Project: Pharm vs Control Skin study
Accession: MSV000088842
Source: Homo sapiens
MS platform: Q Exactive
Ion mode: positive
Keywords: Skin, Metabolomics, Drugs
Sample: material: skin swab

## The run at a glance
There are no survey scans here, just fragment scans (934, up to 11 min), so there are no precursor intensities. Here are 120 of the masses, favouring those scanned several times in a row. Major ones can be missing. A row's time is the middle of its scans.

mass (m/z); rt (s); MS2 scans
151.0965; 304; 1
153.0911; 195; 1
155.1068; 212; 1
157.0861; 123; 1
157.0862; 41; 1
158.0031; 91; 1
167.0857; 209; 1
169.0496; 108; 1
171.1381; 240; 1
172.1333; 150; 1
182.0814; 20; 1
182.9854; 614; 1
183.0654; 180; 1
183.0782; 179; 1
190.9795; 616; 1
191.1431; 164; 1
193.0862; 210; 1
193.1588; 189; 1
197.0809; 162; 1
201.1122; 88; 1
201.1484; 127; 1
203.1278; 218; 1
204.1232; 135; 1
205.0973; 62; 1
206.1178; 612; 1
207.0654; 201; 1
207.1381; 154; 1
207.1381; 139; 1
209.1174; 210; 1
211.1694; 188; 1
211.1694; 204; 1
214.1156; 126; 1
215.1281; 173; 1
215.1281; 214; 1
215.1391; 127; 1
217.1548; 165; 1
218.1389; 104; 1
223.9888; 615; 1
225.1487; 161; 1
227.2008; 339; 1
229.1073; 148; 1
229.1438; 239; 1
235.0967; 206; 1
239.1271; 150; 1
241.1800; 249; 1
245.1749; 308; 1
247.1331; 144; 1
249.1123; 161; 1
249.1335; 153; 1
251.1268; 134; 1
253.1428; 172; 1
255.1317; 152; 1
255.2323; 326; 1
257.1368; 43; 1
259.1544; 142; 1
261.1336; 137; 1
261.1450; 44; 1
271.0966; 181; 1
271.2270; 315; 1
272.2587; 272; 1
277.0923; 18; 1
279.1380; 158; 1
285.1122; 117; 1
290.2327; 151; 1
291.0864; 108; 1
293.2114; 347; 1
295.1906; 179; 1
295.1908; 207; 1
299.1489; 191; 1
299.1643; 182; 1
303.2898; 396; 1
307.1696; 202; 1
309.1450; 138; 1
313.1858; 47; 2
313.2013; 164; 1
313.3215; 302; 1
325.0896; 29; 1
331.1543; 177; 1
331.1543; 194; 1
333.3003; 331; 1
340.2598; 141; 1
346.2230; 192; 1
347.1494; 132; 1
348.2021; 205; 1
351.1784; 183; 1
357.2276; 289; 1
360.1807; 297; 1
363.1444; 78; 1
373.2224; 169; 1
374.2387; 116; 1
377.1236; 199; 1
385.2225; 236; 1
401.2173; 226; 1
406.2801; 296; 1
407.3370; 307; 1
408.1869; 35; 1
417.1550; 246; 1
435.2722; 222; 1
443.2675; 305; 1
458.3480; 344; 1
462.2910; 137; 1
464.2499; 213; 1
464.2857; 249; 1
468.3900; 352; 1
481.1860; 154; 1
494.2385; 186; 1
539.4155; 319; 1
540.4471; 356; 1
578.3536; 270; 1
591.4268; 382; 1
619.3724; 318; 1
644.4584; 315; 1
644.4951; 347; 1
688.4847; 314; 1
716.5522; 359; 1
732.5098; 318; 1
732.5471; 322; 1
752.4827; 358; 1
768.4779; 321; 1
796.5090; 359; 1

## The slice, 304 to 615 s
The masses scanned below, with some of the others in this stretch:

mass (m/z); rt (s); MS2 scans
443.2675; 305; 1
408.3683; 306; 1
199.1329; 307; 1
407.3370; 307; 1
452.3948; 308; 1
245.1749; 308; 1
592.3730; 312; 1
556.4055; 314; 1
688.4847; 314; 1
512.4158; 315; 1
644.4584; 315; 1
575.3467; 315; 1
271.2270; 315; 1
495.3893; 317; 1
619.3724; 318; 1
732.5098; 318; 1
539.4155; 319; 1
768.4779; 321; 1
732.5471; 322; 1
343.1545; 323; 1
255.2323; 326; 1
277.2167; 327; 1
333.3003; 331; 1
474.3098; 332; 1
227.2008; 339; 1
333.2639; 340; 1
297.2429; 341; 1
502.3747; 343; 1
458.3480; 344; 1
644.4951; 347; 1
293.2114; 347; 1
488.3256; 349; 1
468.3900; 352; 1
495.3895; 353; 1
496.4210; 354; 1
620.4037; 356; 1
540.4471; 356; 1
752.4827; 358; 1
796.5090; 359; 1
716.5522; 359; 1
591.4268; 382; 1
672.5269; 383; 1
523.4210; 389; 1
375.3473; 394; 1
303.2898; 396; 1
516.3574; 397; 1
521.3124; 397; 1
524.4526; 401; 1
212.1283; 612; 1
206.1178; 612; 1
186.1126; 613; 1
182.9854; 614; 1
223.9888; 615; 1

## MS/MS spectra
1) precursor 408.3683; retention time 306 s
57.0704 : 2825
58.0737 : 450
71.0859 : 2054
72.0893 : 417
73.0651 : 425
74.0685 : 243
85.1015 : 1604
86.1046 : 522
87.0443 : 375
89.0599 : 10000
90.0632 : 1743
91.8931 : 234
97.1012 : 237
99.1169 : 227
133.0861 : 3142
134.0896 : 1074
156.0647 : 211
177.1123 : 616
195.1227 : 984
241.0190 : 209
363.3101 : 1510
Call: Ion C22H50NO5+, likely [M+NH4]+ of C22H46O5; structure open. Class: Organooxygen compounds.
Peak assignments:
m/z 363.3101 C20H43O5+ (C2H7N lost)
m/z 195.1227 C8H19O5+
m/z 85.1015 C6H13+
m/z 73.0651 C4H9O+
m/z 71.0859 C5H11+
m/z 57.0704 C4H9+
Candidates for C22H46O5 [M+NH4]+, with the chance of each:
0.56 2-[2-[2-(2-tetradecoxyethoxy)ethoxy]ethoxy]ethanol, CCCCCCCCCCCCCCOCCOCCOCCOCCO
0.44 not listed

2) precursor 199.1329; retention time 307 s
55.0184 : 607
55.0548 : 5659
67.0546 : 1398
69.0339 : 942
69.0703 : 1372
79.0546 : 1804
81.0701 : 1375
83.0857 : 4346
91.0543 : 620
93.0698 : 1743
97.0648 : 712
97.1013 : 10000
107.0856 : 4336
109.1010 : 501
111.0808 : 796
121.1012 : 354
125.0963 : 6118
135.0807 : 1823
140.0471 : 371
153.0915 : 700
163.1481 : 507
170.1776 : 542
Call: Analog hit: Azelaic acid | O=C(O)CCCCCCCC(=O)O | [M+H-H2O]+ | delta +28.0313 | +C2H4. Ion formula C11H19O3+. Probably C2H4 more (chain two carbons longer, or two methyls); the site is not known. The formula is firmer than the structure.
Peak assignments:
m/z 135.0807 C9H11O+
m/z 125.0963 C8H13O+ (C3H6O2 lost)
m/z 121.1012 C9H13+ (C2H6O3 lost)
m/z 111.0808 C7H11O+ (C4H8O2 lost)
m/z 109.1010 C8H13+ (C3H6O3 lost)
m/z 107.0856 C8H11+ (C3H8O3 lost)
m/z 97.1013 C7H13+
m/z 97.0648 C6H9O+
m/z 93.0698 C7H9+
m/z 91.0543 C7H7+
m/z 83.0857 C6H11+
m/z 81.0701 C6H9+
m/z 79.0546 C6H7+
m/z 69.0703 C5H9+
m/z 69.0339 C4H5O+
m/z 67.0546 C5H7+
m/z 55.0548 C4H7+
m/z 55.0184 C3H3O+

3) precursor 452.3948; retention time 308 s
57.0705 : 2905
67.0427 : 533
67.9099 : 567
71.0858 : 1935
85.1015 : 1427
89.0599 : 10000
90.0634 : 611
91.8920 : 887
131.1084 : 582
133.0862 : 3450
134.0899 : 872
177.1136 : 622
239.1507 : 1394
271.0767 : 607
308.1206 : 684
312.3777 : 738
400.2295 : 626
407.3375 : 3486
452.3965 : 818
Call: [M+NH4]+ of C24H50O6; a weak lead is CCCCCCCCCCCCCCOCCOCCOCCOCCOCCO or something close to it. Class: Organooxygen compounds.
Peak assignments:
m/z 452.3965 precursor
m/z 407.3375 C22H47O6+ (C2H7N lost)
m/z 85.1015 C6H13+
m/z 71.0858 C5H11+
m/z 57.0705 C4H9+

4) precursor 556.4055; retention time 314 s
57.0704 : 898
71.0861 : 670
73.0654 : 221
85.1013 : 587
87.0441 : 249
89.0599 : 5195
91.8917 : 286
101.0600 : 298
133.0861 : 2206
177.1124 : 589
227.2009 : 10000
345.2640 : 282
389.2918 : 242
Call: Ion C27H58NO10+, likely [M+NH4]+ of C27H54O10; structure open. Class: Glycerolipids.
Peak assignments:
m/z 227.2009 C14H27O2+
m/z 177.1124 C8H17O4+
m/z 133.0861 C6H13O3+
m/z 89.0599 C4H9O2+
m/z 85.1013 C6H13+
m/z 71.0861 C5H11+
m/z 57.0704 C4H9+
Candidates for C27H54O10 [M+NH4]+, with the chance of each:
0.09 CCCCCCCCCCCC(=O)OCCOCC(O)COCCOCCOCCOCCOCCO (in silico)
0.07 CCCCCCCCCCCC(=O)OCCOCCOCC(O)COCCOCCOCCOCCO (in silico)
0.84 not listed

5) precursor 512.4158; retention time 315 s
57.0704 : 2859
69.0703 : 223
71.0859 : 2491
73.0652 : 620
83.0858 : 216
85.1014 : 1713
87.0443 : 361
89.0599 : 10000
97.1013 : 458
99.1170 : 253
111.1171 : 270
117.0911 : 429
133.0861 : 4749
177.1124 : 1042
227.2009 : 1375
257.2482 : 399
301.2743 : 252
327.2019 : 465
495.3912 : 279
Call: [M+NH4]+ of C26H54O8; a weak lead is Dodecylheptaglycol, CCCCCCCCCCCCOCCOCCOCCOCCOCCOCCOCCO or something close to it. Class: Organooxygen compounds.
Peak assignments:
m/z 327.2019 C14H31O8+
m/z 227.2009 C14H27O2+
m/z 177.1124 C8H17O4+
m/z 133.0861 C6H13O3+
m/z 117.0911 C6H13O2+
m/z 97.1013 C7H13+
m/z 89.0599 C4H9O2+
m/z 85.1014 C6H13+
m/z 73.0652 C4H9O+
m/z 71.0859 C5H11+
m/z 57.0704 C4H9+

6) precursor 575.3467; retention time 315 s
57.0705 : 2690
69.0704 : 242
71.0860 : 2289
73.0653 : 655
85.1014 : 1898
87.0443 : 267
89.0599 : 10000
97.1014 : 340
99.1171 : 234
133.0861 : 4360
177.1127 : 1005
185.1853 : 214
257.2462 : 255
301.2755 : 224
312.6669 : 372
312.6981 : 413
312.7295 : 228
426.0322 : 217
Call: Likely CCCCCCCCCCCCOCCOCCOCCOCCOCCOCCOCCOS(=O)(=O)O or a close isomer (C26H54O11S, [M+H]+).
Peak assignments:
m/z 177.1127 C8H17O4+
m/z 133.0861 C6H13O3+
m/z 89.0599 C4H9O2+
m/z 85.1014 C6H13+
m/z 73.0653 C4H9O+
m/z 71.0860 C5H11+
m/z 57.0705 C4H9+

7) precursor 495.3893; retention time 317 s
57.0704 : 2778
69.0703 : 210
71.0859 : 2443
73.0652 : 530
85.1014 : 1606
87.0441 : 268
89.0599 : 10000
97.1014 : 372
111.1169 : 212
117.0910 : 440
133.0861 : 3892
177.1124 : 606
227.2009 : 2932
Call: Elutes with scan 5, and the two masses fit one molecule, C26H54O8, as [M+NH4]+ there and [M+H]+ here. That would make the ion C26H55O8+.
Peak assignments:
m/z 177.1124 C8H17O4+
m/z 133.0861 C6H13O3+
m/z 117.0910 C6H13O2+
m/z 111.1169 C8H15+
m/z 97.1014 C7H13+
m/z 89.0599 C4H9O2+
m/z 87.0441 C4H7O2+
m/z 85.1014 C6H13+
m/z 73.0652 C4H9O+
m/z 71.0859 C5H11+
m/z 69.0703 C5H9+
m/z 57.0704 C4H9+

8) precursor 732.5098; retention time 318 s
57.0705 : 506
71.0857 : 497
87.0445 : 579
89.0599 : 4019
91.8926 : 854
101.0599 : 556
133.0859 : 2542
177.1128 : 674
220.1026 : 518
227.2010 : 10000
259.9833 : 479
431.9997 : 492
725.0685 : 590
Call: Ion C35H74NO14+, likely [M+NH4]+ of C35H70O14; structure open.
Peak assignments:
m/z 227.2010 C14H27O2+
m/z 177.1128 C8H17O4+
m/z 133.0859 C6H13O3+
m/z 101.0599 C5H9O2+
m/z 89.0599 C4H9O2+
m/z 87.0445 C4H7O2+
m/z 71.0857 C5H11+
m/z 57.0705 C4H9+
Candidates for C35H70O14 [M+NH4]+, with the chance of each:
0.06 CCCCCCCCCCCC(=O)OCCOCCOCCOCCOCCOCCOCCOCCOCCOCCOCC(O)CO (in silico)
0.05 CCCCCCCCCCCC(=O)OCCOCCOCCOCCOCCOCCOCC(O)COCCOCCOCCOCCO (in silico)
0.04 CCCCCCCCCCCC(=O)OCCOCC(O)COCCOCCOCCOCCOCCOCCOCCOCCOCCO (in silico)
0.85 not listed

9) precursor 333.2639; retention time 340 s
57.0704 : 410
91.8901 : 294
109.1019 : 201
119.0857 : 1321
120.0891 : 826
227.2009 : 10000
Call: [M+H]+ of C18H36O5; a weak lead is 2-[2-(2-hydroxyethoxy)ethoxy]ethyl dodecanoate, CCCCCCCCCCCC(=O)OCCOCCOCCO or something close to it. Class: Fatty Acyls.
Peak assignments:
m/z 227.2009 C14H27O2+
m/z 119.0857 C9H11+
m/z 57.0704 C4H9+

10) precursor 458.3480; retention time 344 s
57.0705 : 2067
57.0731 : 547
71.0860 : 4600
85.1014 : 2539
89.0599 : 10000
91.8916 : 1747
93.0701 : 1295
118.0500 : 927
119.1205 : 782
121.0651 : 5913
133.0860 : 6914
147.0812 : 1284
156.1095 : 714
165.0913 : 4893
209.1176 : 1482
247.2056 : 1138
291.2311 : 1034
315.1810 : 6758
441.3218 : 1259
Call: Composition C25H48NO6+; not identified further. Class: Benzene and substituted derivatives.
Peak assignments:
m/z 441.3218 C25H45O6+ (NH3 lost)
m/z 315.1810 C16H27O6+
m/z 247.2056 C17H27O+
m/z 209.1176 C12H17O3+
m/z 165.0913 C10H13O2+
m/z 147.0812 C10H11O+
m/z 121.0651 C8H9O+
m/z 93.0701 C7H9+
m/z 85.1014 C6H13+
m/z 71.0860 C5H11+
m/z 57.0705 C4H9+

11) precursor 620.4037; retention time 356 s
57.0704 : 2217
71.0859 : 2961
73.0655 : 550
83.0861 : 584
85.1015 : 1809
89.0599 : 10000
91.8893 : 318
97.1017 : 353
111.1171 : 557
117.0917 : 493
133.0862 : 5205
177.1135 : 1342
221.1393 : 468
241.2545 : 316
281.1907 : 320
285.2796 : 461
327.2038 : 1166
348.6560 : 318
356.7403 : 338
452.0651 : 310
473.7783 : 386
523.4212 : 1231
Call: [M+NH4]+ of C28H58O11S; a weak lead is CCCCCCCCCCCCCCOCCOCCOCCOCCOCCOCCOCCOS(=O)(=O)O or something close to it. Class: Organic sulfuric acids and derivatives.
Peak assignments:
m/z 523.4212 C28H59O8+ (H3NO3S lost)
m/z 327.2038 C17H29NO5+•
m/z 285.2796 C18H37O2+
m/z 221.1393 C10H21O5+
m/z 133.0862 C6H13O3+
m/z 117.0917 C6H13O2+
m/z 111.1171 C8H15+
m/z 89.0599 C4H9O2+
m/z 85.1015 C6H13+
m/z 83.0861 C6H11+
m/z 73.0655 C4H9O+
m/z 71.0859 C5H11+
m/z 57.0704 C4H9+

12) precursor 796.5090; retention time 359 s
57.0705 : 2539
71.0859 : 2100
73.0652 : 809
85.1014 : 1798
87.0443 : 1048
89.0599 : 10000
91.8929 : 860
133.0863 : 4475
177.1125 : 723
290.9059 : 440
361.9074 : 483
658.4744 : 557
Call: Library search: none. No formula scored well. By mass alone: 133.0863 C6H13O3+, 89.0599 C4H9O2+, 87.0443 C4H7O2+, 85.1014 C6H13+, 73.0652 C4H9O+, 71.0859 C5H11+.

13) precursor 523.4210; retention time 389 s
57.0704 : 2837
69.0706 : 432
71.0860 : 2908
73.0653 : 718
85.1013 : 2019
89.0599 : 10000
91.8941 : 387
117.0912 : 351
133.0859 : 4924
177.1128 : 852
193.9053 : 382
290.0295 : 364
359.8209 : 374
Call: Ion C28H59O8+, likely [M+H]+ of C28H58O8; structure open. Class: Organooxygen compounds.
Peak assignments:
m/z 85.1013 C6H13+
m/z 73.0653 C4H9O+
m/z 71.0860 C5H11+
m/z 69.0706 C5H9+
m/z 57.0704 C4H9+
Candidates for C28H58O8 [M+H]+, with the chance of each:
0.48 CCCCCCCCCCCCCCOCCOCCOCCOCCOCCOCCOCCO
0.03 CCCCCCCCCCCC(C)COCCOCCOCCOCCOCCOCCOCCO (in silico)
0.49 not listed

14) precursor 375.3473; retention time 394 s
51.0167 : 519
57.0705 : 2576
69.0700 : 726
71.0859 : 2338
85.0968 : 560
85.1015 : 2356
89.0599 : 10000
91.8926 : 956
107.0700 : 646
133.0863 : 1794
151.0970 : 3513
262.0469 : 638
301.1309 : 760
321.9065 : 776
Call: [M+H]+ of C22H46O4; a weak lead is 1-[2-[2-(2-butoxyethoxy)ethoxy]ethoxy]dodecane, CCCCCCCCCCCCOCCOCCOCCOCCCC or something close to it. Class: Organooxygen compounds.
Peak assignments:
m/z 151.0970 C6H15O4+
m/z 107.0700 C4H11O3+
m/z 85.1015 C6H13+
m/z 71.0859 C5H11+
m/z 69.0700 C5H9+
m/z 57.0705 C4H9+

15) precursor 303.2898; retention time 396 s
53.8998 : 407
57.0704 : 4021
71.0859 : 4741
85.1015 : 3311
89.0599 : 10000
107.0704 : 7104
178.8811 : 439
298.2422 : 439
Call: Ion C18H39O3+, likely [M+H]+ of C18H38O3; structure open. Class: Organooxygen compounds.
Peak assignments:
m/z 107.0704 C4H11O3+
m/z 85.1015 C6H13+
m/z 71.0859 C5H11+
m/z 57.0704 C4H9+
Candidates for C18H38O3 [M+H]+, with the chance of each:
0.51 2-(2-tetradecoxyethoxy)ethanol, CCCCCCCCCCCCCCOCCOCCO
0.49 not listed

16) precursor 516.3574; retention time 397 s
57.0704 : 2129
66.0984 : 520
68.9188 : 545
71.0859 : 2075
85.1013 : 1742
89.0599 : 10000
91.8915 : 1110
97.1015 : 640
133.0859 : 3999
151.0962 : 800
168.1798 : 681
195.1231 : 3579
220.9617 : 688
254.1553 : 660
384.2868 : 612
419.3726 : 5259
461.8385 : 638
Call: [M+NH4]+ of C24H50O8S; a weak lead is CCCCCCCCCCCCCCCCOCCOCCOCCOCCOS(=O)(=O)O or something close to it.
Peak assignments:
m/z 419.3726 C24H51O5+ (H3NO3S lost)
m/z 195.1231 C8H19O5+
m/z 151.0962 C6H15O4+
m/z 133.0859 C6H13O3+
m/z 97.1015 C7H13+
m/z 89.0599 C4H9O2+
m/z 85.1013 C6H13+
m/z 71.0859 C5H11+
m/z 57.0704 C4H9+

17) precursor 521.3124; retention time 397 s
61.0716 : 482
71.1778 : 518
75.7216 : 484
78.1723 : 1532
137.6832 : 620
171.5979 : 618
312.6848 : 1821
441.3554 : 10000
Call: Appears at about the same time as scan 16, and together they fit one molecule, C24H50O8S, as [M+NH4]+ there and [M+Na]+ here. [M+Na]+ of C24H50O8S; a weak lead is CCCCCCCCCCCCCCCCOCCOCCOCCOCCOS(=O)(=O)O or something close to it. This ion alone may not settle the call.
Peak assignments:
m/z 441.3554 C24H50NaO5+ (SO3 lost)

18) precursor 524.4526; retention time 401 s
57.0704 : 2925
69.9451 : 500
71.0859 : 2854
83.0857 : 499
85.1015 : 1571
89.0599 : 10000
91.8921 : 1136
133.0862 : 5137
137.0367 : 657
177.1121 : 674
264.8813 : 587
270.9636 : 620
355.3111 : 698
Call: [M+NH4]+ of C28H58O7; a weak lead is CCCCCCCCCCCCCCCCOCCOCCOCCOCCOCCOCCO or something close to it. Class: Organooxygen compounds.
Peak assignments:
m/z 85.1015 C6H13+
m/z 83.0857 C6H11+
m/z 71.0859 C5H11+
m/z 57.0704 C4H9+

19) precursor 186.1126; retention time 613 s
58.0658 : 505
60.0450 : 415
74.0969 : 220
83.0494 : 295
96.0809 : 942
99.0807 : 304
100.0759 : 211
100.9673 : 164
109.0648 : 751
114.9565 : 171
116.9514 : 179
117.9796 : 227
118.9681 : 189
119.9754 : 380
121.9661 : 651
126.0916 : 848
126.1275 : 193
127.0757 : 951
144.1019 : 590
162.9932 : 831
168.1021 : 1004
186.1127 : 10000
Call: Composition C9H16NO3+; not identified further.
Peak assignments:
m/z 186.1127 precursor
m/z 168.1021 C9H14NO2+ (H2O lost)
m/z 144.1019 C7H14NO2+ (C2H2O lost)
m/z 127.0757 C7H11O2+ (C2H5NO lost)
m/z 126.0916 C7H12NO+ (C2H4O2 lost)
m/z 109.0648 C7H9O+ (C2H7NO2 lost)
m/z 100.0759 C5H10NO+ (C4H6O2 lost)
m/z 99.0807 C6H11O+ (C3H5NO2 lost)
m/z 96.0809 C6H10N+ (C3H6O3 lost)
m/z 83.0494 C5H7O+
m/z 74.0969 C4H12N+
m/z 60.0450 C2H6NO+
m/z 58.0658 C3H8N+

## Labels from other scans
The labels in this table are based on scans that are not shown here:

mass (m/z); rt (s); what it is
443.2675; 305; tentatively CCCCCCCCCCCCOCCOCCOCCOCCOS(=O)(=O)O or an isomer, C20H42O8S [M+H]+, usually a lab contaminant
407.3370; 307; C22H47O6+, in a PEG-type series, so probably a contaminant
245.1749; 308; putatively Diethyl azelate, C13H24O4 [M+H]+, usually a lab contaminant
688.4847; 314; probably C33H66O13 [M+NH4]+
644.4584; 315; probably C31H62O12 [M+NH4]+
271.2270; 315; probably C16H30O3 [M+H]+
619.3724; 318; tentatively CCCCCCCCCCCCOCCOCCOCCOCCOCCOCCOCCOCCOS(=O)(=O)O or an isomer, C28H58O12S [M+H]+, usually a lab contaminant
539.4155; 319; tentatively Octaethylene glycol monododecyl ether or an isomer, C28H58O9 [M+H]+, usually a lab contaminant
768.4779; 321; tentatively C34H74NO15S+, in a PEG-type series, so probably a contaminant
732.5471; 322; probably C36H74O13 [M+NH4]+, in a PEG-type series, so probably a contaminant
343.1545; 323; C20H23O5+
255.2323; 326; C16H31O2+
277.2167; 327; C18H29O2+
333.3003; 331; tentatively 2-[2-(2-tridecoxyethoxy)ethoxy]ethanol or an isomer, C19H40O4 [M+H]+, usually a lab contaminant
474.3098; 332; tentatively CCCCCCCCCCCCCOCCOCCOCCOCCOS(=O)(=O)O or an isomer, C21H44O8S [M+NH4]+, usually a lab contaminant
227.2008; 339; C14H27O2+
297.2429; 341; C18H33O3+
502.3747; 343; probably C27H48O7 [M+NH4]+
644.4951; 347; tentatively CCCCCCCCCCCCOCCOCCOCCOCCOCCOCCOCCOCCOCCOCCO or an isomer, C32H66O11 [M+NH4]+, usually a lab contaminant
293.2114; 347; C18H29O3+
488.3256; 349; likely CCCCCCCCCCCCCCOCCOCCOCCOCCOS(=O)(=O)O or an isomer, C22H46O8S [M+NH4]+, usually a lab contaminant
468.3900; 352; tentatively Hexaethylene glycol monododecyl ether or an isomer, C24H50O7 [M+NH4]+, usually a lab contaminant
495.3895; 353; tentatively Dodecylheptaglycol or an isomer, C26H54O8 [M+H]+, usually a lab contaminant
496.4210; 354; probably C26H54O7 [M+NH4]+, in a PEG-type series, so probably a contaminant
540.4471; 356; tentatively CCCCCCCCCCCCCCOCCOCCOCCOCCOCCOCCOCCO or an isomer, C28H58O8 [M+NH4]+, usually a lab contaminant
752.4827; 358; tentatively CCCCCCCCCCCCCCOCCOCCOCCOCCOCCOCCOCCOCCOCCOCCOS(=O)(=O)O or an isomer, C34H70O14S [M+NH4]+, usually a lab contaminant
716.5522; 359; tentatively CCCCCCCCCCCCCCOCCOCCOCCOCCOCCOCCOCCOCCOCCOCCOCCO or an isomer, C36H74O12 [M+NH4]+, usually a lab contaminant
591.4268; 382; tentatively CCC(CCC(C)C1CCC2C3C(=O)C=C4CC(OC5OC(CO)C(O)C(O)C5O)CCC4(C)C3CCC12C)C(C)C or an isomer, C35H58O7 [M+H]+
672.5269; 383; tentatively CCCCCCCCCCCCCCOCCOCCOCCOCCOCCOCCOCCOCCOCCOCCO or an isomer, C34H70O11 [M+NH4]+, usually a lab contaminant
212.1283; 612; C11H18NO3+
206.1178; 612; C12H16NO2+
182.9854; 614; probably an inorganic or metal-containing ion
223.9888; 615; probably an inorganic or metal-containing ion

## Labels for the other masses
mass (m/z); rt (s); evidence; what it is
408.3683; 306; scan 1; probably C22H46O5 [M+NH4]+
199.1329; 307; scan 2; C11H19O3+
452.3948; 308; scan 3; tentatively CCCCCCCCCCCCCCOCCOCCOCCOCCOCCO or an isomer, C24H50O6 [M+NH4]+, usually a lab contaminant
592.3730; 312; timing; probably [M+NH4]+ of the molecule that gives 575.3467 (likely CCCCCCCCCCCCOCCOCCOCCOCCOCCOCCOCCOS(=O)(=O)O or an isomer), usually a lab contaminant
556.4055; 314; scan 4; probably C27H54O10 [M+NH4]+
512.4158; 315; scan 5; tentatively Dodecylheptaglycol or an isomer, C26H54O8 [M+NH4]+, usually a lab contaminant
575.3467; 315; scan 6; likely CCCCCCCCCCCCOCCOCCOCCOCCOCCOCCOCCOS(=O)(=O)O or an isomer, C26H54O11S [M+H]+, usually a lab contaminant
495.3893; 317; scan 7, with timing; probably [M+H]+ of the molecule that gives 512.4158 (tentatively Dodecylheptaglycol or an isomer), usually a lab contaminant
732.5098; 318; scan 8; probably C35H70O14 [M+NH4]+
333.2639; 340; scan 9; tentatively 2-[2-(2-hydroxyethoxy)ethoxy]ethyl dodecanoate or an isomer, C18H36O5 [M+H]+, usually a lab contaminant
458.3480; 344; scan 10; C25H48NO6+
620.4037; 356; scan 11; tentatively CCCCCCCCCCCCCCOCCOCCOCCOCCOCCOCCOCCOS(=O)(=O)O or an isomer, C28H58O11S [M+NH4]+, usually a lab contaminant
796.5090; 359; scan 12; unlabelled
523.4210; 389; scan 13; probably C28H58O8 [M+H]+
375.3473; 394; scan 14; tentatively 1-[2-[2-(2-butoxyethoxy)ethoxy]ethoxy]dodecane or an isomer, C22H46O4 [M+H]+, usually a lab contaminant
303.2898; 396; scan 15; probably C18H38O3 [M+H]+
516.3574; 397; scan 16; tentatively CCCCCCCCCCCCCCCCOCCOCCOCCOCCOS(=O)(=O)O or an isomer, C24H50O8S [M+NH4]+, usually a lab contaminant
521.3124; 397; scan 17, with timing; probably [M+Na]+ of the molecule that gives 516.3574 (tentatively CCCCCCCCCCCCCCCCOCCOCCOCCOCCOS(=O)(=O)O or an isomer), usually a lab contaminant
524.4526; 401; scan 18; tentatively CCCCCCCCCCCCCCCCOCCOCCOCCOCCOCCOCCO or an isomer, C28H58O7 [M+NH4]+, usually a lab contaminant
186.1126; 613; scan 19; C9H16NO3+

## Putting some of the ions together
- At 315 s, 2 masses probably come from one molecule, tentatively Dodecylheptaglycol or an isomer (C26H54O8), usually a lab contaminant: 512.4158 [M+NH4]+ and 495.3893 [M+H]+.
- At 315 s, 2 masses probably come from one molecule, likely CCCCCCCCCCCCOCCOCCOCCOCCOCCOCCOCCOS(=O)(=O)O or an isomer (C26H54O11S), usually a lab contaminant: 575.3467 [M+H]+ and 592.3730 [M+NH4]+.
- At 397 s, 2 masses probably come from one molecule, tentatively CCCCCCCCCCCCCCCCOCCOCCOCCOCCOS(=O)(=O)O or an isomer (C24H50O8S), usually a lab contaminant: 516.3574 [M+NH4]+ and 521.3124 [M+Na]+.